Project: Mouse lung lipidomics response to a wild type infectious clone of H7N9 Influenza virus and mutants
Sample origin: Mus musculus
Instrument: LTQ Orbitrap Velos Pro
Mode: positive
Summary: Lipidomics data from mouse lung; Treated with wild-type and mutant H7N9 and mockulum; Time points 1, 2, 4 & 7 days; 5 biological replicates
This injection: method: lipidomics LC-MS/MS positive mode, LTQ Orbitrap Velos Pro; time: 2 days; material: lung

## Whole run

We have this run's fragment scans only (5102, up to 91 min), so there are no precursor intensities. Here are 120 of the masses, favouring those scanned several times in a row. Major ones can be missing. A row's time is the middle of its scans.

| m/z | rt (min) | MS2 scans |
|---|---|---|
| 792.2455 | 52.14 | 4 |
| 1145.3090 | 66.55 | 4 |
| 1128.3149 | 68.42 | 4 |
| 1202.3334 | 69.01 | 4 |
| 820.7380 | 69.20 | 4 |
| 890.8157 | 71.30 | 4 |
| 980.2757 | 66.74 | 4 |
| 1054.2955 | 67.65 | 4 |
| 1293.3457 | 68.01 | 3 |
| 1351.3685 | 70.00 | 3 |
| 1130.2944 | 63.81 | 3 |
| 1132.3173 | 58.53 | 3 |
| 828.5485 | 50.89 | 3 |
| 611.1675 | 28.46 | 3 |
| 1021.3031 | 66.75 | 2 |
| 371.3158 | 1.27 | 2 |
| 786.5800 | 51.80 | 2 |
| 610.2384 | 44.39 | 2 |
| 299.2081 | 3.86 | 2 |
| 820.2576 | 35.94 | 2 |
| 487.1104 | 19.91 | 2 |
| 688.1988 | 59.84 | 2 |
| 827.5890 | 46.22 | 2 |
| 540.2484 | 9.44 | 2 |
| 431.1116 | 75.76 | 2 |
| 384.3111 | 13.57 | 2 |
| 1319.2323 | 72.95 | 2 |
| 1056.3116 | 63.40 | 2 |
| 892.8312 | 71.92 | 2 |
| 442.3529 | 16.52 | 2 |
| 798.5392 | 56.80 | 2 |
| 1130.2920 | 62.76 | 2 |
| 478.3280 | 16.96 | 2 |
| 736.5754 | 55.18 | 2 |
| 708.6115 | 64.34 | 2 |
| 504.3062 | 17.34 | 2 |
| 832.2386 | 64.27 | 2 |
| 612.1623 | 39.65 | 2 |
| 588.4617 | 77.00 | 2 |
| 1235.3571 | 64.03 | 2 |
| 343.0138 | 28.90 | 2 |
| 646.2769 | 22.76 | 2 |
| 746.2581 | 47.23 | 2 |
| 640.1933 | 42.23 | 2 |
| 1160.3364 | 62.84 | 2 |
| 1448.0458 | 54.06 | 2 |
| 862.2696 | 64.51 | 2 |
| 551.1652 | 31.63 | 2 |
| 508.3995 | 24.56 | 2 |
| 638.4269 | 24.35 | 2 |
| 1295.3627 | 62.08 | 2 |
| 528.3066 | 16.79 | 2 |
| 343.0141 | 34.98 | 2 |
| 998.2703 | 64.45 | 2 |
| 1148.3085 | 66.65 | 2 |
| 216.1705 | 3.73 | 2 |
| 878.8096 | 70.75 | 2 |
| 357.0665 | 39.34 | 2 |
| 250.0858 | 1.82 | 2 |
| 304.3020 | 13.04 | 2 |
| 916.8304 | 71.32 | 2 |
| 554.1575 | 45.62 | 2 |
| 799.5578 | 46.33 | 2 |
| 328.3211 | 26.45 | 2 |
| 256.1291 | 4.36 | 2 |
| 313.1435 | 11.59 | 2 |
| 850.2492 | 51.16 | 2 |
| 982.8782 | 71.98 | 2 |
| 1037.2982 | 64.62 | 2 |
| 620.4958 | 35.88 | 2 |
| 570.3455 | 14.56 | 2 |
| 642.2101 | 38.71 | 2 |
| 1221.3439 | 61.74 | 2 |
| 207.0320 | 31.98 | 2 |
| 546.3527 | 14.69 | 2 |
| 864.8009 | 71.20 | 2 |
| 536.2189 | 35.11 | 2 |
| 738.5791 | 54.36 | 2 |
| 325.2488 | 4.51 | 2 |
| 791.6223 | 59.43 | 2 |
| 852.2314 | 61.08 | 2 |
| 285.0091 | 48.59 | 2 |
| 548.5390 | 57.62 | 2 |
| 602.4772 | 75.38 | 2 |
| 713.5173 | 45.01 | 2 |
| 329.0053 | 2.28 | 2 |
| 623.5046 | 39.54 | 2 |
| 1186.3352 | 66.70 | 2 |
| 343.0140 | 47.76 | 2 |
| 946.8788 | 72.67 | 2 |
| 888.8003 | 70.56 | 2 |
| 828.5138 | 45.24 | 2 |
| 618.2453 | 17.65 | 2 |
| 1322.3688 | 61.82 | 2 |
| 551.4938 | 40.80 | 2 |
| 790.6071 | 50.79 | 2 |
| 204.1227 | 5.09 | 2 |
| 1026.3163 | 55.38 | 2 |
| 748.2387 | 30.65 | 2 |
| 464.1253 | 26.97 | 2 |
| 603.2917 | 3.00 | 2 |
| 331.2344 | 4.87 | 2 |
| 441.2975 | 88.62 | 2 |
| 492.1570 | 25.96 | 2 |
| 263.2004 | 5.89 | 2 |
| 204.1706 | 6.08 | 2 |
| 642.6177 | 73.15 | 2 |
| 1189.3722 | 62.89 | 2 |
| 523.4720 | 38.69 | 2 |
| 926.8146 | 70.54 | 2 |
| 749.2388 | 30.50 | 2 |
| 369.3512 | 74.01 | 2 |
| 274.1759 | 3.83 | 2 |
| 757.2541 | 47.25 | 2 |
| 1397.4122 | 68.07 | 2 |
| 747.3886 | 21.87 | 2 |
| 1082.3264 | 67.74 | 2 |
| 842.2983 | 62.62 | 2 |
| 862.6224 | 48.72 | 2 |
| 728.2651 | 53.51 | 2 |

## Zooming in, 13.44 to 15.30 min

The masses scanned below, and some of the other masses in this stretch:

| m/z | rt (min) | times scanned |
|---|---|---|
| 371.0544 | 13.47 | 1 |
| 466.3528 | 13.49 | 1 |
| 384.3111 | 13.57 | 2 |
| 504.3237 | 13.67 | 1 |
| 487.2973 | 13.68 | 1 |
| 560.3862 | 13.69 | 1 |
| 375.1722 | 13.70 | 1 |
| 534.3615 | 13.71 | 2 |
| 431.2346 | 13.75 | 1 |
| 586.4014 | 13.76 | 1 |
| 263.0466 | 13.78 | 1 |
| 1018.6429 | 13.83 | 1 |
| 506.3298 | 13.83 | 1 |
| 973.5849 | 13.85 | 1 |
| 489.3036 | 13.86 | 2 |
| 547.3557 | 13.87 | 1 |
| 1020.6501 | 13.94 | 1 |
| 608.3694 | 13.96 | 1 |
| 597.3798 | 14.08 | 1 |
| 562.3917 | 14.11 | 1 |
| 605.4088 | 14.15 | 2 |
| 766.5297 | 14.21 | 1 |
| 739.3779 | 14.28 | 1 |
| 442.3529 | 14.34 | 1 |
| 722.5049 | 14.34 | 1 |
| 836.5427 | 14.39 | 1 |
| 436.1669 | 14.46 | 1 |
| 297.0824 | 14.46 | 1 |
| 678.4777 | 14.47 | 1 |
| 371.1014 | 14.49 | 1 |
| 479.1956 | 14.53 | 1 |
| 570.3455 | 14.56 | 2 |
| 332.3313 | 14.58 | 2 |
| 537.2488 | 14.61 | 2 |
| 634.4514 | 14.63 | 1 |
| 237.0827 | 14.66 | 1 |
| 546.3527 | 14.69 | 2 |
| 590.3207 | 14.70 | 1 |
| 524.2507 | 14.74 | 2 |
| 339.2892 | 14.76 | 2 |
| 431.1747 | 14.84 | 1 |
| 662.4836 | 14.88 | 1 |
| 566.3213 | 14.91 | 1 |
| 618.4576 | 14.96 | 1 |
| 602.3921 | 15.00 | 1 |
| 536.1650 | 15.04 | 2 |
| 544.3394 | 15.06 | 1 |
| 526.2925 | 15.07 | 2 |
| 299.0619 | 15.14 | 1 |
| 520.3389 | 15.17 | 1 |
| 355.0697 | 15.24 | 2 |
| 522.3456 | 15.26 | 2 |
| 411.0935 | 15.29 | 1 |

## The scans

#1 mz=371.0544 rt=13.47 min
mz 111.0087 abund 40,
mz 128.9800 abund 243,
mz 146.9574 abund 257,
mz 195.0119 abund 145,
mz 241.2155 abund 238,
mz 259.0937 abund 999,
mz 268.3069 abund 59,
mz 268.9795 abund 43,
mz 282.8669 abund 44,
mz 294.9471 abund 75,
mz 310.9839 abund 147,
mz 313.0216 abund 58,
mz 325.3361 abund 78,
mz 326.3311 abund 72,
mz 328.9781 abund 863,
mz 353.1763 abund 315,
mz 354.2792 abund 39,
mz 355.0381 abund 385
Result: Reads as metal adduct ion. This scan alone may not settle the call. Estimated probability 0.74.

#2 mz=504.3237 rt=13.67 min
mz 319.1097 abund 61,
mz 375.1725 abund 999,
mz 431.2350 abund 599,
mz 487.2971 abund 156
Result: Tentative composition C29H47NO4P+. Estimated probability 0.59.
Ranked candidates for C29H43O4P [M+NH4]+: CC(C)(C)c1cc2c(c(C(C)(C)C)c1)OP(=O)(O)Oc1c(cc(C(C)(C)C)cc1C(C)(C)C)C2, p=46%; not listed, p=54%
Peaks: m/z 319.1097 C17H20O4P+; m/z 375.1725 C21H28O4P+; m/z 431.2350 C25H36O4P+ (loss of C4H11N); m/z 487.2971 C29H44O4P+ (loss of NH3)

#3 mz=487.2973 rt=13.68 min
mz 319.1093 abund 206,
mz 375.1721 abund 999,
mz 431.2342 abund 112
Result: Likely formula C29H43O4P ([M+H]+, ion C29H44O4P+). Estimated probability 0.94. Class: Organic phosphoric acids and derivatives.
Ranked candidates for C29H43O4P [M+H]+: CC(C)(C)c1cc2c(c(C(C)(C)C)c1)OP(=O)(O)Oc1c(cc(C(C)(C)C)cc1C(C)(C)C)C2, p=52%; CC(C)(C)c1ccc2c(C(C)(C)C)c1Cc1c(C(C)(C)C)ccc(c1C(C)(C)C)OP(=O)(O)O2, p=4%; COP1(=O)Oc2c(cc(C(C)(C)C)cc2C(C)(C)C)-c2cc(C(C)(C)C)cc(C(C)(C)C)c2O1, p=4%; CC(C)(C)c1cc2c(c(C(C)(C)C)c1)Cc1c(cc(C(C)(C)C)cc1C(C)(C)C)OP(=O)(O)O2, p=4%; not listed, p=36%
Peaks: m/z 319.1093 C17H20O4P+; m/z 375.1721 C21H28O4P+; m/z 431.2342 C25H36O4P+ (loss of C4H8)

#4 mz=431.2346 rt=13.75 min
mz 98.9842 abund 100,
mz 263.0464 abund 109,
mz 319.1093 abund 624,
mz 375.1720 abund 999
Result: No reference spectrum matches. Tentative formulas, best first: C25H36O4P+, score 0.16. Losses from the precursor: C4H8 to 375.1720.

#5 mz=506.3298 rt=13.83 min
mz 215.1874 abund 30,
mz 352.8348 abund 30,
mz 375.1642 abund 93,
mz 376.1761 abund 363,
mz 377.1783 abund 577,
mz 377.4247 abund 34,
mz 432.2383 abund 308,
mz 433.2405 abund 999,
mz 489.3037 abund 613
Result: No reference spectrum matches. Tentative formulas, best first: C29H48NO4S+, score 0.32. Losses from the precursor: NH3 to 489.3037.

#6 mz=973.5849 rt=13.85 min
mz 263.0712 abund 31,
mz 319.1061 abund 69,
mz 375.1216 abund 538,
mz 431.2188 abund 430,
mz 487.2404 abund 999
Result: Tentative composition C58H87O8P2+. Another ion of the same compound would help confirm this. Estimated probability 0.70.
Peaks: m/z 319.1061 C10H25O7P2+

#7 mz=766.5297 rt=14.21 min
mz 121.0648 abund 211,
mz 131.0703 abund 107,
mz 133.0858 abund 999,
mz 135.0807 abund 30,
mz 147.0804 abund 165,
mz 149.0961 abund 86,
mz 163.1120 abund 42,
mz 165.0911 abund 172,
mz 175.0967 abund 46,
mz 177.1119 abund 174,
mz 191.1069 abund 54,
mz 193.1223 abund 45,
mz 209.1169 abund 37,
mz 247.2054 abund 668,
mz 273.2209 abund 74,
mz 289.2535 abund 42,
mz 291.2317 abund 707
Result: [M+NH4]+ of C39H72O13; a weak lead is CCCCCCCCCc1ccc(OCCOCCOCCOCCOCCOCCOCCOCCOCCOCCOCCOCCO)cc1 or something close to it. Estimated probability 0.53. Class: Phenol ethers.
Ranked candidates for C39H72O13 [M+NH4]+: CCCCCCCCCc1ccc(OCCOCCOCCOCCOCCOCCOCCOCCOCCOCCOCCOCCO)cc1, p=20%; CCC(C)CCC(CC)c1ccc(OCCOCCOCCOCCOCCOCCOCCOCCOCCOCCOCCOCCO)cc1, p=4%; CCCCCCC(C)(C)c1ccc(OCCOCCOCCOCCOCCOCCOCCOCCOCCOCCOCCOCCO)cc1, p=3%; not listed, p=73%
Peaks: m/z 121.0648 C8H9O+; m/z 131.0703 C6H11O3+; m/z 133.0858 C6H13O3+; m/z 147.0804 C10H11O+; m/z 149.0961 C10H13O+; m/z 163.1120 C11H15O+; m/z 165.0911 C10H13O2+; m/z 175.0967 C8H15O4+; m/z 177.1119 C8H17O4+; m/z 191.1069 C12H15O2+; m/z 193.1223 C12H17O2+; m/z 247.2054 C17H27O+; m/z 273.2209 C19H29O+; m/z 289.2535 C20H33O+; m/z 291.2317 C19H31O2+

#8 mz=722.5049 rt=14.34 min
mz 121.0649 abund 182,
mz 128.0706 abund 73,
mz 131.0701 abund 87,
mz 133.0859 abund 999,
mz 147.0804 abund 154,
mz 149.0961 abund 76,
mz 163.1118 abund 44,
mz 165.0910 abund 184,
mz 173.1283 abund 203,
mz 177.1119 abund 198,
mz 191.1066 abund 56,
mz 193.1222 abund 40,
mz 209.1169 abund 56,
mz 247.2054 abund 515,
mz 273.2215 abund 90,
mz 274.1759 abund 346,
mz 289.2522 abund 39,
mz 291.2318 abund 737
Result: [M+NH4]+ of C37H68O12; a weak lead is CCCCCCCCCc1ccc(OCCOCCOCCOCCOCCOCCOCCOCCOCCOCCOCCO)cc1 or something close to it. Estimated probability 0.53. Class: Phenol ethers.
Ranked candidates for C37H68O12 [M+NH4]+: CCCCCCCCCc1ccc(OCCOCCOCCOCCOCCOCCOCCOCCOCCOCCOCCO)cc1, p=22%; CCCCCCC(C)(C)c1ccc(OCCOCCOCCOCCOCCOCCOCCOCCOCCOCCOCCO)cc1, p=5%; CCC(C)CCC(CC)c1ccc(OCCOCCOCCOCCOCCOCCOCCOCCOCCOCCOCCO)cc1, p=5%; CCCCCC(C)(CC)c1ccc(OCCOCCOCCOCCOCCOCCOCCOCCOCCOCCOCCO)cc1, p=4%; not listed, p=64%
Peaks: m/z 121.0649 C8H9O+; m/z 131.0701 C6H11O3+; m/z 133.0859 C6H13O3+; m/z 147.0804 C10H11O+; m/z 149.0961 C10H13O+; m/z 163.1118 C11H15O+; m/z 165.0910 C10H13O2+; m/z 177.1119 C8H17O4+; m/z 191.1066 C12H15O2+; m/z 193.1222 C12H17O2+; m/z 209.1169 C12H17O3+; m/z 247.2054 C17H27O+; m/z 273.2215 C19H29O+; m/z 291.2318 C19H31O2+

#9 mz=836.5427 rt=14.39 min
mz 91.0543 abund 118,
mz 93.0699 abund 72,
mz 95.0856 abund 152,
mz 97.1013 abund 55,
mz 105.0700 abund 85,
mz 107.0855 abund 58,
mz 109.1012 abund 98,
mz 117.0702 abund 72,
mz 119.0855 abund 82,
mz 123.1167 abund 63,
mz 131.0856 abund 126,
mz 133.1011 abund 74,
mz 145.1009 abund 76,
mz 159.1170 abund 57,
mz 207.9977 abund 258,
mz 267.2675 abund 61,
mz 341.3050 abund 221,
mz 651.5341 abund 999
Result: phosphatidylserine; PS 40:6; C46H78NO10P; [M+H]+.
Peaks: m/z 91.0543 C7H7+; m/z 93.0699 C7H9+; m/z 95.0856 C7H11+; m/z 97.1013 C7H13+; m/z 105.0700 C8H9+; m/z 107.0855 C8H11+; m/z 109.1012 C8H13+; m/z 117.0702 C9H9+; m/z 119.0855 C9H11+; m/z 123.1167 C9H15+; m/z 131.0856 C10H11+; m/z 133.1011 C10H13+; m/z 145.1009 C11H13+; m/z 159.1170 C12H15+; m/z 267.2675 C18H35O+; m/z 341.3050 C21H41O3+

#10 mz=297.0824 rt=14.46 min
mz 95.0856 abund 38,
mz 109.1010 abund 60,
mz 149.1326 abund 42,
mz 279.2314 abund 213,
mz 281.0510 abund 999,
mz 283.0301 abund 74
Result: Reads as siloxane background ion. Estimated probability 0.95.

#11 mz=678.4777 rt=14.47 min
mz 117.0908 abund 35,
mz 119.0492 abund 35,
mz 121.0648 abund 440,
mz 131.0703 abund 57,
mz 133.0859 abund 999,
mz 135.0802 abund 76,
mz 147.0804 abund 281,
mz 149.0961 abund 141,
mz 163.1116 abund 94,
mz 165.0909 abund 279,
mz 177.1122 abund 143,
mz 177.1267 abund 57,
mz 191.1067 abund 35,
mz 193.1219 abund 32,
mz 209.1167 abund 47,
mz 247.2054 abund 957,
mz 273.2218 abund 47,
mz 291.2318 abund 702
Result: [M+NH4]+ of C35H64O11; a weak lead is CCCCCCCCCc1ccc(OCCOCCOCCOCCOCCOCCOCCOCCOCCOCCO)cc1 or something close to it. Estimated probability 0.52. Class: Phenol ethers.
Ranked candidates for C35H64O11 [M+NH4]+: CCCCCCCCCc1ccc(OCCOCCOCCOCCOCCOCCOCCOCCOCCOCCO)cc1, p=18%; CC(C)CC(C)CC(C)c1ccc(OCCOCCOCCOCCOCCOCCOCCOCCOCCOCCO)cc1, p=6%; CCC(C)CCC(CC)c1ccc(OCCOCCOCCOCCOCCOCCOCCOCCOCCOCCO)cc1, p=6%; CCCCCCC(C)(C)c1ccc(OCCOCCOCCOCCOCCOCCOCCOCCOCCOCCO)cc1, p=4%; CC(C)CCCCCCc1ccc(OCCOCCOCCOCCOCCOCCOCCOCCOCCOCCO)cc1, p=3%; not listed, p=63%
Peaks: m/z 121.0648 C8H9O+; m/z 131.0703 C6H11O3+; m/z 133.0859 C6H13O3+; m/z 135.0802 C9H11O+; m/z 147.0804 C10H11O+; m/z 149.0961 C10H13O+; m/z 163.1116 C11H15O+; m/z 165.0909 C10H13O2+; m/z 177.1122 C8H17O4+; m/z 177.1267 C12H17O+; m/z 209.1167 C12H17O3+; m/z 247.2054 C17H27O+; m/z 273.2218 C19H29O+; m/z 291.2318 C19H31O2+

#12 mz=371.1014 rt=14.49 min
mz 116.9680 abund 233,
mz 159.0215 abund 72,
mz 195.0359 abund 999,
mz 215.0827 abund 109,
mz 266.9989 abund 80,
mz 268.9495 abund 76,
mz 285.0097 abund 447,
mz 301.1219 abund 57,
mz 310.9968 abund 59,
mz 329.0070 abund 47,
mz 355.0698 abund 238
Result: Reads as siloxane background ion. Estimated probability 0.95.

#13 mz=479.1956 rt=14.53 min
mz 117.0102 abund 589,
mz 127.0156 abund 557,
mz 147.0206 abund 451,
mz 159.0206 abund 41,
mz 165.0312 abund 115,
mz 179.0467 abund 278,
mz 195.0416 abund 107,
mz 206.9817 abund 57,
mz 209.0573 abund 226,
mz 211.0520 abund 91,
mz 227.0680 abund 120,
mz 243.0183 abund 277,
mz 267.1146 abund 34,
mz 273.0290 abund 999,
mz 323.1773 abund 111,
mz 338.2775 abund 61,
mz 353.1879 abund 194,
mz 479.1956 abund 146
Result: Likely formula C21H36O8P2 ([M+H]+, ion C21H37O8P2+). Estimated probability 0.81.
Ranked candidates for C21H36O8P2 [M+H]+: COP(=O)(OC)OCC1(CO)COP(Oc2ccc(C(C)(C)C)cc2C(C)(C)C)OC1 (in silico), p=13%; not listed, p=87%
Peaks: m/z 127.0156 C2H8O4P+; m/z 147.0206 C5H8O3P+; m/z 159.0206 C6H8O3P+; m/z 165.0312 C5H10O4P+; m/z 179.0467 C6H12O4P+; m/z 195.0416 C6H12O5P+; m/z 206.9817 C2H9O7P2+; m/z 209.0573 C7H14O5P+; m/z 211.0520 C10H12O3P+; m/z 243.0183 C6H13O6P2+; m/z 273.0290 C7H15O7P2+; m/z 323.1773 C18H28O3P+; m/z 353.1879 C19H30O4P+; m/z 479.1956 C21H37O8P2+ precursor

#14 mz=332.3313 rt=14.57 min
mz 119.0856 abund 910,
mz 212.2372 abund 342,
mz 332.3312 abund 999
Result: [M]+ of C23H42N; a weak lead is dodecyl-[(4-ethylphenyl)methyl]-dimethylazanium, CCCCCCCCCCCC[N+](C)(C)Cc1ccc(CC)cc1 or something close to it. Estimated probability 0.52. Class: Benzene and substituted derivatives.
Ranked candidates for C23H42N [M]+: dodecyl-[(4-ethylphenyl)methyl]-dimethylazanium, CCCCCCCCCCCC[N+](C)(C)Cc1ccc(CC)cc1, p=42%; not listed, p=58%
Peaks: m/z 119.0856 C9H11+; m/z 212.2372 C14H30N+; m/z 332.3312 C23H42N+ precursor

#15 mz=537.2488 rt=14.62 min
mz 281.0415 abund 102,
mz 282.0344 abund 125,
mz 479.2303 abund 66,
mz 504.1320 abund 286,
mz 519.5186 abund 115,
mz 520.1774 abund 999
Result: Reads as siloxane background ion. This scan alone may not settle the call. Estimated probability 0.93.

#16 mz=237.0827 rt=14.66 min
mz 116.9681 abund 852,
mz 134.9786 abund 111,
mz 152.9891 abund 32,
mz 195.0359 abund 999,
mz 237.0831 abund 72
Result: Reads as inorganic or metal-containing ion. Estimated probability 0.93.

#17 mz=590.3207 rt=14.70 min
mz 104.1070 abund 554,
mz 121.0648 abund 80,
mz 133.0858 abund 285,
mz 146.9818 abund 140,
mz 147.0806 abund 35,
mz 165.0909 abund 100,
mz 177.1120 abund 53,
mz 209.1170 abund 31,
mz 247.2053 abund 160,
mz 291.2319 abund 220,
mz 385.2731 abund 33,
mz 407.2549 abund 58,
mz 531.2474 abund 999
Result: Likely the lipid LPC 22:6 (C30H50NO7P, [M+Na]+). Estimated probability 0.78.
Peaks: m/z 104.1070 C5H14NO+; m/z 121.0648 C8H9O+; m/z 146.9818 C2H5NaO4P+; m/z 165.0909 C10H13O2+; m/z 247.2053 C17H27O+; m/z 291.2319 C19H31O2+; m/z 531.2474 C27H41NaO7P+ (loss of C3H9N)

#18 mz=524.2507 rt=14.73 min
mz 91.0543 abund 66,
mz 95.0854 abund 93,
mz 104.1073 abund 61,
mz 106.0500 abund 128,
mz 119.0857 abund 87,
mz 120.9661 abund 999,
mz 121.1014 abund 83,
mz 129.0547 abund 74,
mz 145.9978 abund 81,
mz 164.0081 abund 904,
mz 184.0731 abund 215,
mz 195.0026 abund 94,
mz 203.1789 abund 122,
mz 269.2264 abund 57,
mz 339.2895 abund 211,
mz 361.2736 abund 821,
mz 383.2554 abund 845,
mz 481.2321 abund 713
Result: Tentative composition C26H38NO10+. This spectrum alone may not be enough to confirm it.

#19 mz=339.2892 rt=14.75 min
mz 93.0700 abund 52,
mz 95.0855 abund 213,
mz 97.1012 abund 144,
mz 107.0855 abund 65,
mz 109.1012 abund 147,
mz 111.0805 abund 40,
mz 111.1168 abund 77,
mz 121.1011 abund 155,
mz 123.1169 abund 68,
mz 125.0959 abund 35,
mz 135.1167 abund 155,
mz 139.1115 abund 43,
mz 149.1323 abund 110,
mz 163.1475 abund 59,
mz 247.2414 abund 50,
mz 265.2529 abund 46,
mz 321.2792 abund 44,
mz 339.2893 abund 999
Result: Composition C21H39O3+; not identified further. Estimated probability 1.00.
Peaks: m/z 93.0700 C7H9+; m/z 95.0855 C7H11+; m/z 97.1012 C7H13+; m/z 107.0855 C8H11+; m/z 109.1012 C8H13+; m/z 111.0805 C7H11O+; m/z 111.1168 C8H15+; m/z 121.1011 C9H13+; m/z 123.1169 C9H15+; m/z 125.0959 C8H13O+; m/z 135.1167 C10H15+; m/z 139.1115 C9H15O+; m/z 149.1323 C11H17+; m/z 163.1475 C12H19+; m/z 247.2414 C18H31+ (loss of C3H8O3); m/z 265.2529 C18H33O+ (loss of C3H6O2); m/z 321.2792 C21H37O2+ (loss of H2O); m/z 339.2893 C21H39O3+ precursor

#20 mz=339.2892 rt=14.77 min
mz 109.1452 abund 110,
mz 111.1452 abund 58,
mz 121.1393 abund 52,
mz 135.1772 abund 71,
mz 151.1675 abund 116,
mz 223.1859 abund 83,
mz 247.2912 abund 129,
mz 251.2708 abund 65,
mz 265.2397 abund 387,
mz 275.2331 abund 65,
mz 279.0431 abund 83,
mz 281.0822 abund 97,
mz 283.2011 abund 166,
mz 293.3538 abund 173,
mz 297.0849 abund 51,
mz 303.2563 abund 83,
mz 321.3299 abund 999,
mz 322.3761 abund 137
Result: Composition C21H39O3+; not identified further. This scan alone may not settle the call. Some main peaks are unassigned, so the spectrum may be mixed.

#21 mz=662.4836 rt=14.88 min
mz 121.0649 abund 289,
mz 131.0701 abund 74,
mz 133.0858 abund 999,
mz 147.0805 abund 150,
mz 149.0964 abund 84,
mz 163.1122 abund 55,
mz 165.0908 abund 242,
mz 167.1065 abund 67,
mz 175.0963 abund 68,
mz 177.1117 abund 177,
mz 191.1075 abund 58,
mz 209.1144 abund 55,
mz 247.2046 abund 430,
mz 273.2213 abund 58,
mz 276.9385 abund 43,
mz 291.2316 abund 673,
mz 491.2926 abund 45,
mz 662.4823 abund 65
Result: Likely formula C35H64O10 ([M+NH4]+, ion C35H68NO10+). Estimated probability 0.85.
Ranked candidates for C35H64O10 [M+NH4]+: CCCCCCCCCc1ccc(OCCOCCOCCOCCOCCOCCOCCOCCOCCOCC)cc1, p=18%; CCCCCCCCCCCc1ccc(OCCOCCOCCOCCOCCOCCOCCOCCOCCO)cc1 (in silico), p=4%; not listed, p=78%
Peaks: m/z 121.0649 C8H9O+; m/z 131.0701 C6H11O3+; m/z 147.0805 C10H11O+; m/z 149.0964 C10H13O+; m/z 163.1122 C11H15O+; m/z 165.0908 C10H13O2+; m/z 167.1065 C10H15O2+; m/z 175.0963 C8H15O4+; m/z 191.1075 C12H15O2+; m/z 247.2046 C17H27O+; m/z 273.2213 C19H29O+; m/z 291.2316 C19H31O2+; m/z 662.4823 C35H68NO10+ precursor

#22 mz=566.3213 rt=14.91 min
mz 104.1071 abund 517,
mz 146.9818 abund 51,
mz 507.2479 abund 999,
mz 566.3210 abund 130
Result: Likely the lipid LPC 20:4 (C28H50NO7P, [M+Na]+). Estimated probability 0.89.
Peaks: m/z 104.1071 C5H14NO+; m/z 146.9818 C2H5NaO4P+; m/z 507.2479 C25H41NaO7P+ (loss of C3H9N); m/z 566.3210 C28H50NNaO7P+ precursor

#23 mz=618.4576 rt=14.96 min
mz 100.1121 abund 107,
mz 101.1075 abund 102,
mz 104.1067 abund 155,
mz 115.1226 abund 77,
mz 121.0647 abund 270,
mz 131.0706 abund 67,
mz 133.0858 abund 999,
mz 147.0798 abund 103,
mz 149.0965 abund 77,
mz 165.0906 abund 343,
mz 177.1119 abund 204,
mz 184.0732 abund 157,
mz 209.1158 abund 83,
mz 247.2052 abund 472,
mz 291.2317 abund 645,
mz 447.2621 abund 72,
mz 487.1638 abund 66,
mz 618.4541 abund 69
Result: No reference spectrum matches. Tentative formulas, best first: C34H60N5O5+, score 0.08. Small ions: 149.0965 C10H13O+, 133.0858 C6H13O3+, 131.0706 C6H11O3+, 121.0647 C8H9O+, 115.1226 C6H15N2+, 104.1067 C5H14NO+, 101.1075 C5H13N2+, 100.1121 C6H14N+. Commonly read as 133.0858 (polyethylene glycol unit), 104.1067 (choline), though other structures fit.

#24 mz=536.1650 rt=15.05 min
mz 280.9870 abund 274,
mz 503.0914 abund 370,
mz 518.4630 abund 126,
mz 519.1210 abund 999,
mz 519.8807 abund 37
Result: Reads as siloxane background ion. This scan alone may not settle the call. Estimated probability 0.93.

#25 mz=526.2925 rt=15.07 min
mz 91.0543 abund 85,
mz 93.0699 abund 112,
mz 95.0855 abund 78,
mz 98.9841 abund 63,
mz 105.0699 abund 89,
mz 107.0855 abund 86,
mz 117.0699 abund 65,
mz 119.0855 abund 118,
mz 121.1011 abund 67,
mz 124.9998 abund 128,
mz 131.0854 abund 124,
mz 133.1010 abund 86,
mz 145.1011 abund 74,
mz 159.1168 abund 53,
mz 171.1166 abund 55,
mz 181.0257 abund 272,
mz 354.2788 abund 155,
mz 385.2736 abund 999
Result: lysophosphatidylethanolamine; LPE 22:6; C27H44NO7P; [M+H]+.
Peaks: m/z 91.0543 C7H7+; m/z 93.0699 C7H9+; m/z 95.0855 C7H11+; m/z 98.9841 H4O4P+; m/z 105.0699 C8H9+; m/z 107.0855 C8H11+; m/z 117.0699 C9H9+; m/z 119.0855 C9H11+; m/z 121.1011 C9H13+; m/z 131.0854 C10H11+; m/z 133.1010 C10H13+; m/z 145.1011 C11H13+; m/z 159.1168 C12H15+; m/z 171.1166 C13H15+; m/z 181.0257 C5H10O5P+; m/z 354.2788 C24H36NO+; m/z 385.2736 C25H37O3+

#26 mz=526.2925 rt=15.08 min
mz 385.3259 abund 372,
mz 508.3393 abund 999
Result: Composition C27H45NO7P+; not identified further. This scan alone may not settle the call. Some main peaks are unassigned, so the spectrum may be mixed.

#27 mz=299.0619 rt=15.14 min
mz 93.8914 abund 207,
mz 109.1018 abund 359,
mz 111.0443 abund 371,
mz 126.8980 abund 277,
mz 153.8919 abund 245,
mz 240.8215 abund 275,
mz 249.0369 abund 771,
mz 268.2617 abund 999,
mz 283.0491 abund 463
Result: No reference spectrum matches. No formula scored well.

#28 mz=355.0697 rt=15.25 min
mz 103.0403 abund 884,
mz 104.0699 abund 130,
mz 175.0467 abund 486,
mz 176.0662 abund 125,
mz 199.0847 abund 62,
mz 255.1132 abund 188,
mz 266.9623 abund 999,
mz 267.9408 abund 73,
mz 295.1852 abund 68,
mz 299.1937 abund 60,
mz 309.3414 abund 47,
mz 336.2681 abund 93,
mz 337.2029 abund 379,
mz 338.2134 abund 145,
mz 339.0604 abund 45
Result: Reads as siloxane background ion. This scan alone may not settle the call. Estimated probability 0.93.

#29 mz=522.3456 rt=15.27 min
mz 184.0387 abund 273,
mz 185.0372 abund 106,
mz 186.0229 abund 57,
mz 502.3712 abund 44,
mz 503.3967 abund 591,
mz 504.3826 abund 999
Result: Tentative composition C26H51NO7P+. The selected precursor is its M+2 isotope peak.

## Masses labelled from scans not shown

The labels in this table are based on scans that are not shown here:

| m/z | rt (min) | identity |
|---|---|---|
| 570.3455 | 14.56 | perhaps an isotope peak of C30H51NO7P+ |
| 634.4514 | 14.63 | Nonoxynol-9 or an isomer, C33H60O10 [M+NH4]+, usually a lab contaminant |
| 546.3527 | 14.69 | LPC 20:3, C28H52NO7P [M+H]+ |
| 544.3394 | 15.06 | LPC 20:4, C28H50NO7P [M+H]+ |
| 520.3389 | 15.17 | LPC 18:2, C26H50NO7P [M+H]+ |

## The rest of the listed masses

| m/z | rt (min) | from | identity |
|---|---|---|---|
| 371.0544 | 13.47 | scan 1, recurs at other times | probably a metal adduct ion (perhaps background, or a peak's tail) |
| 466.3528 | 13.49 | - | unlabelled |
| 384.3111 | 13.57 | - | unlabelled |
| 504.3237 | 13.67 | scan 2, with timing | probably [M+NH4]+ of the molecule that gives 487.2973 (C29H43O4P) |
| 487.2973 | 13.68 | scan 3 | probably C29H43O4P [M+H]+ |
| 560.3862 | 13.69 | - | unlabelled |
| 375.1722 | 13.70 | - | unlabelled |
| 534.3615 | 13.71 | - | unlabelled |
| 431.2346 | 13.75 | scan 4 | unlabelled |
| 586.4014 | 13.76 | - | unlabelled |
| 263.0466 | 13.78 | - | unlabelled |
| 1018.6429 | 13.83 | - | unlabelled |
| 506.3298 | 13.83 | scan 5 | unlabelled |
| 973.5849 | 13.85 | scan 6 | tentatively C58H87O8P2+ |
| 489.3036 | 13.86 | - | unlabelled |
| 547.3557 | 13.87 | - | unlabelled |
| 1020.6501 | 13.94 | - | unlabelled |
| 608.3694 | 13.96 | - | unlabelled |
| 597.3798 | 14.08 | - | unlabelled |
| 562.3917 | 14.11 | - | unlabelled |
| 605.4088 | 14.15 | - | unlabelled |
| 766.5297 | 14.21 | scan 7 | tentatively CCCCCCCCCc1ccc(OCCOCCOCCOCCOCCOCCOCCOCCOCCOCCOCCOCCO)cc1 or an isomer, C39H72O13 [M+NH4]+, usually a lab contaminant |
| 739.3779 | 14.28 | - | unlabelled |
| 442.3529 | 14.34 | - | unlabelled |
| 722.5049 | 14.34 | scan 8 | tentatively CCCCCCCCCc1ccc(OCCOCCOCCOCCOCCOCCOCCOCCOCCOCCOCCO)cc1 or an isomer, C37H68O12 [M+NH4]+, usually a lab contaminant |
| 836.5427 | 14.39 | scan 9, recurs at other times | PS 40:6, C46H78NO10P [M+H]+ (perhaps background, or a peak's tail) |
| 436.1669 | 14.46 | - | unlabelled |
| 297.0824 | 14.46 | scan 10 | probably a siloxane background ion |
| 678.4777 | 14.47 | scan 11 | tentatively CCCCCCCCCc1ccc(OCCOCCOCCOCCOCCOCCOCCOCCOCCOCCO)cc1 or an isomer, C35H64O11 [M+NH4]+, usually a lab contaminant |
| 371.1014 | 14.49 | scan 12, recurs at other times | probably a siloxane background ion (perhaps background, or a peak's tail) |
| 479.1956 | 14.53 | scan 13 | probably C21H36O8P2 [M+H]+ |
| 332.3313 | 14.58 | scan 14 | tentatively dodecyl-[(4-ethylphenyl)methyl]-dimethylazanium or an isomer, C23H42N [M]+, usually a lab contaminant |
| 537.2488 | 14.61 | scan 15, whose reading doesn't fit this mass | unlabelled |
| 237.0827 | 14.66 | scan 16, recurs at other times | probably an inorganic or metal-containing ion (perhaps background, or a peak's tail) |
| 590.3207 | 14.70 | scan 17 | likely LPC 22:6, C30H50NO7P [M+Na]+ |
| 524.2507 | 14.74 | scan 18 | tentatively C26H38NO10+ |
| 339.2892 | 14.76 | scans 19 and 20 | C21H39O3+ |
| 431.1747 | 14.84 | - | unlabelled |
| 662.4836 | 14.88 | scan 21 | probably C35H64O10 [M+NH4]+ |
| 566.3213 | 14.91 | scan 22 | likely LPC 20:4, C28H50NO7P [M+Na]+ |
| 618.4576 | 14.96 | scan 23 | unlabelled |
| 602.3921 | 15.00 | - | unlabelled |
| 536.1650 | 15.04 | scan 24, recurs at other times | probably a siloxane background ion (perhaps background, or a peak's tail) |
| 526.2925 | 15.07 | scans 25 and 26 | LPE 22:6, C27H44NO7P [M+H]+ |
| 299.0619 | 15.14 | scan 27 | unlabelled |
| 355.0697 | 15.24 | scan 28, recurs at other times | probably a siloxane background ion (perhaps background, or a peak's tail) |
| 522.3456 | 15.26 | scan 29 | perhaps an isotope peak of C26H51NO7P+ |
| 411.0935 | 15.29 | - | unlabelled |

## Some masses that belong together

- At 13.68 min, 2 masses probably come from one molecule, C29H43O4P: 487.2973 [M+H]+ and 504.3237 [M+NH4]+.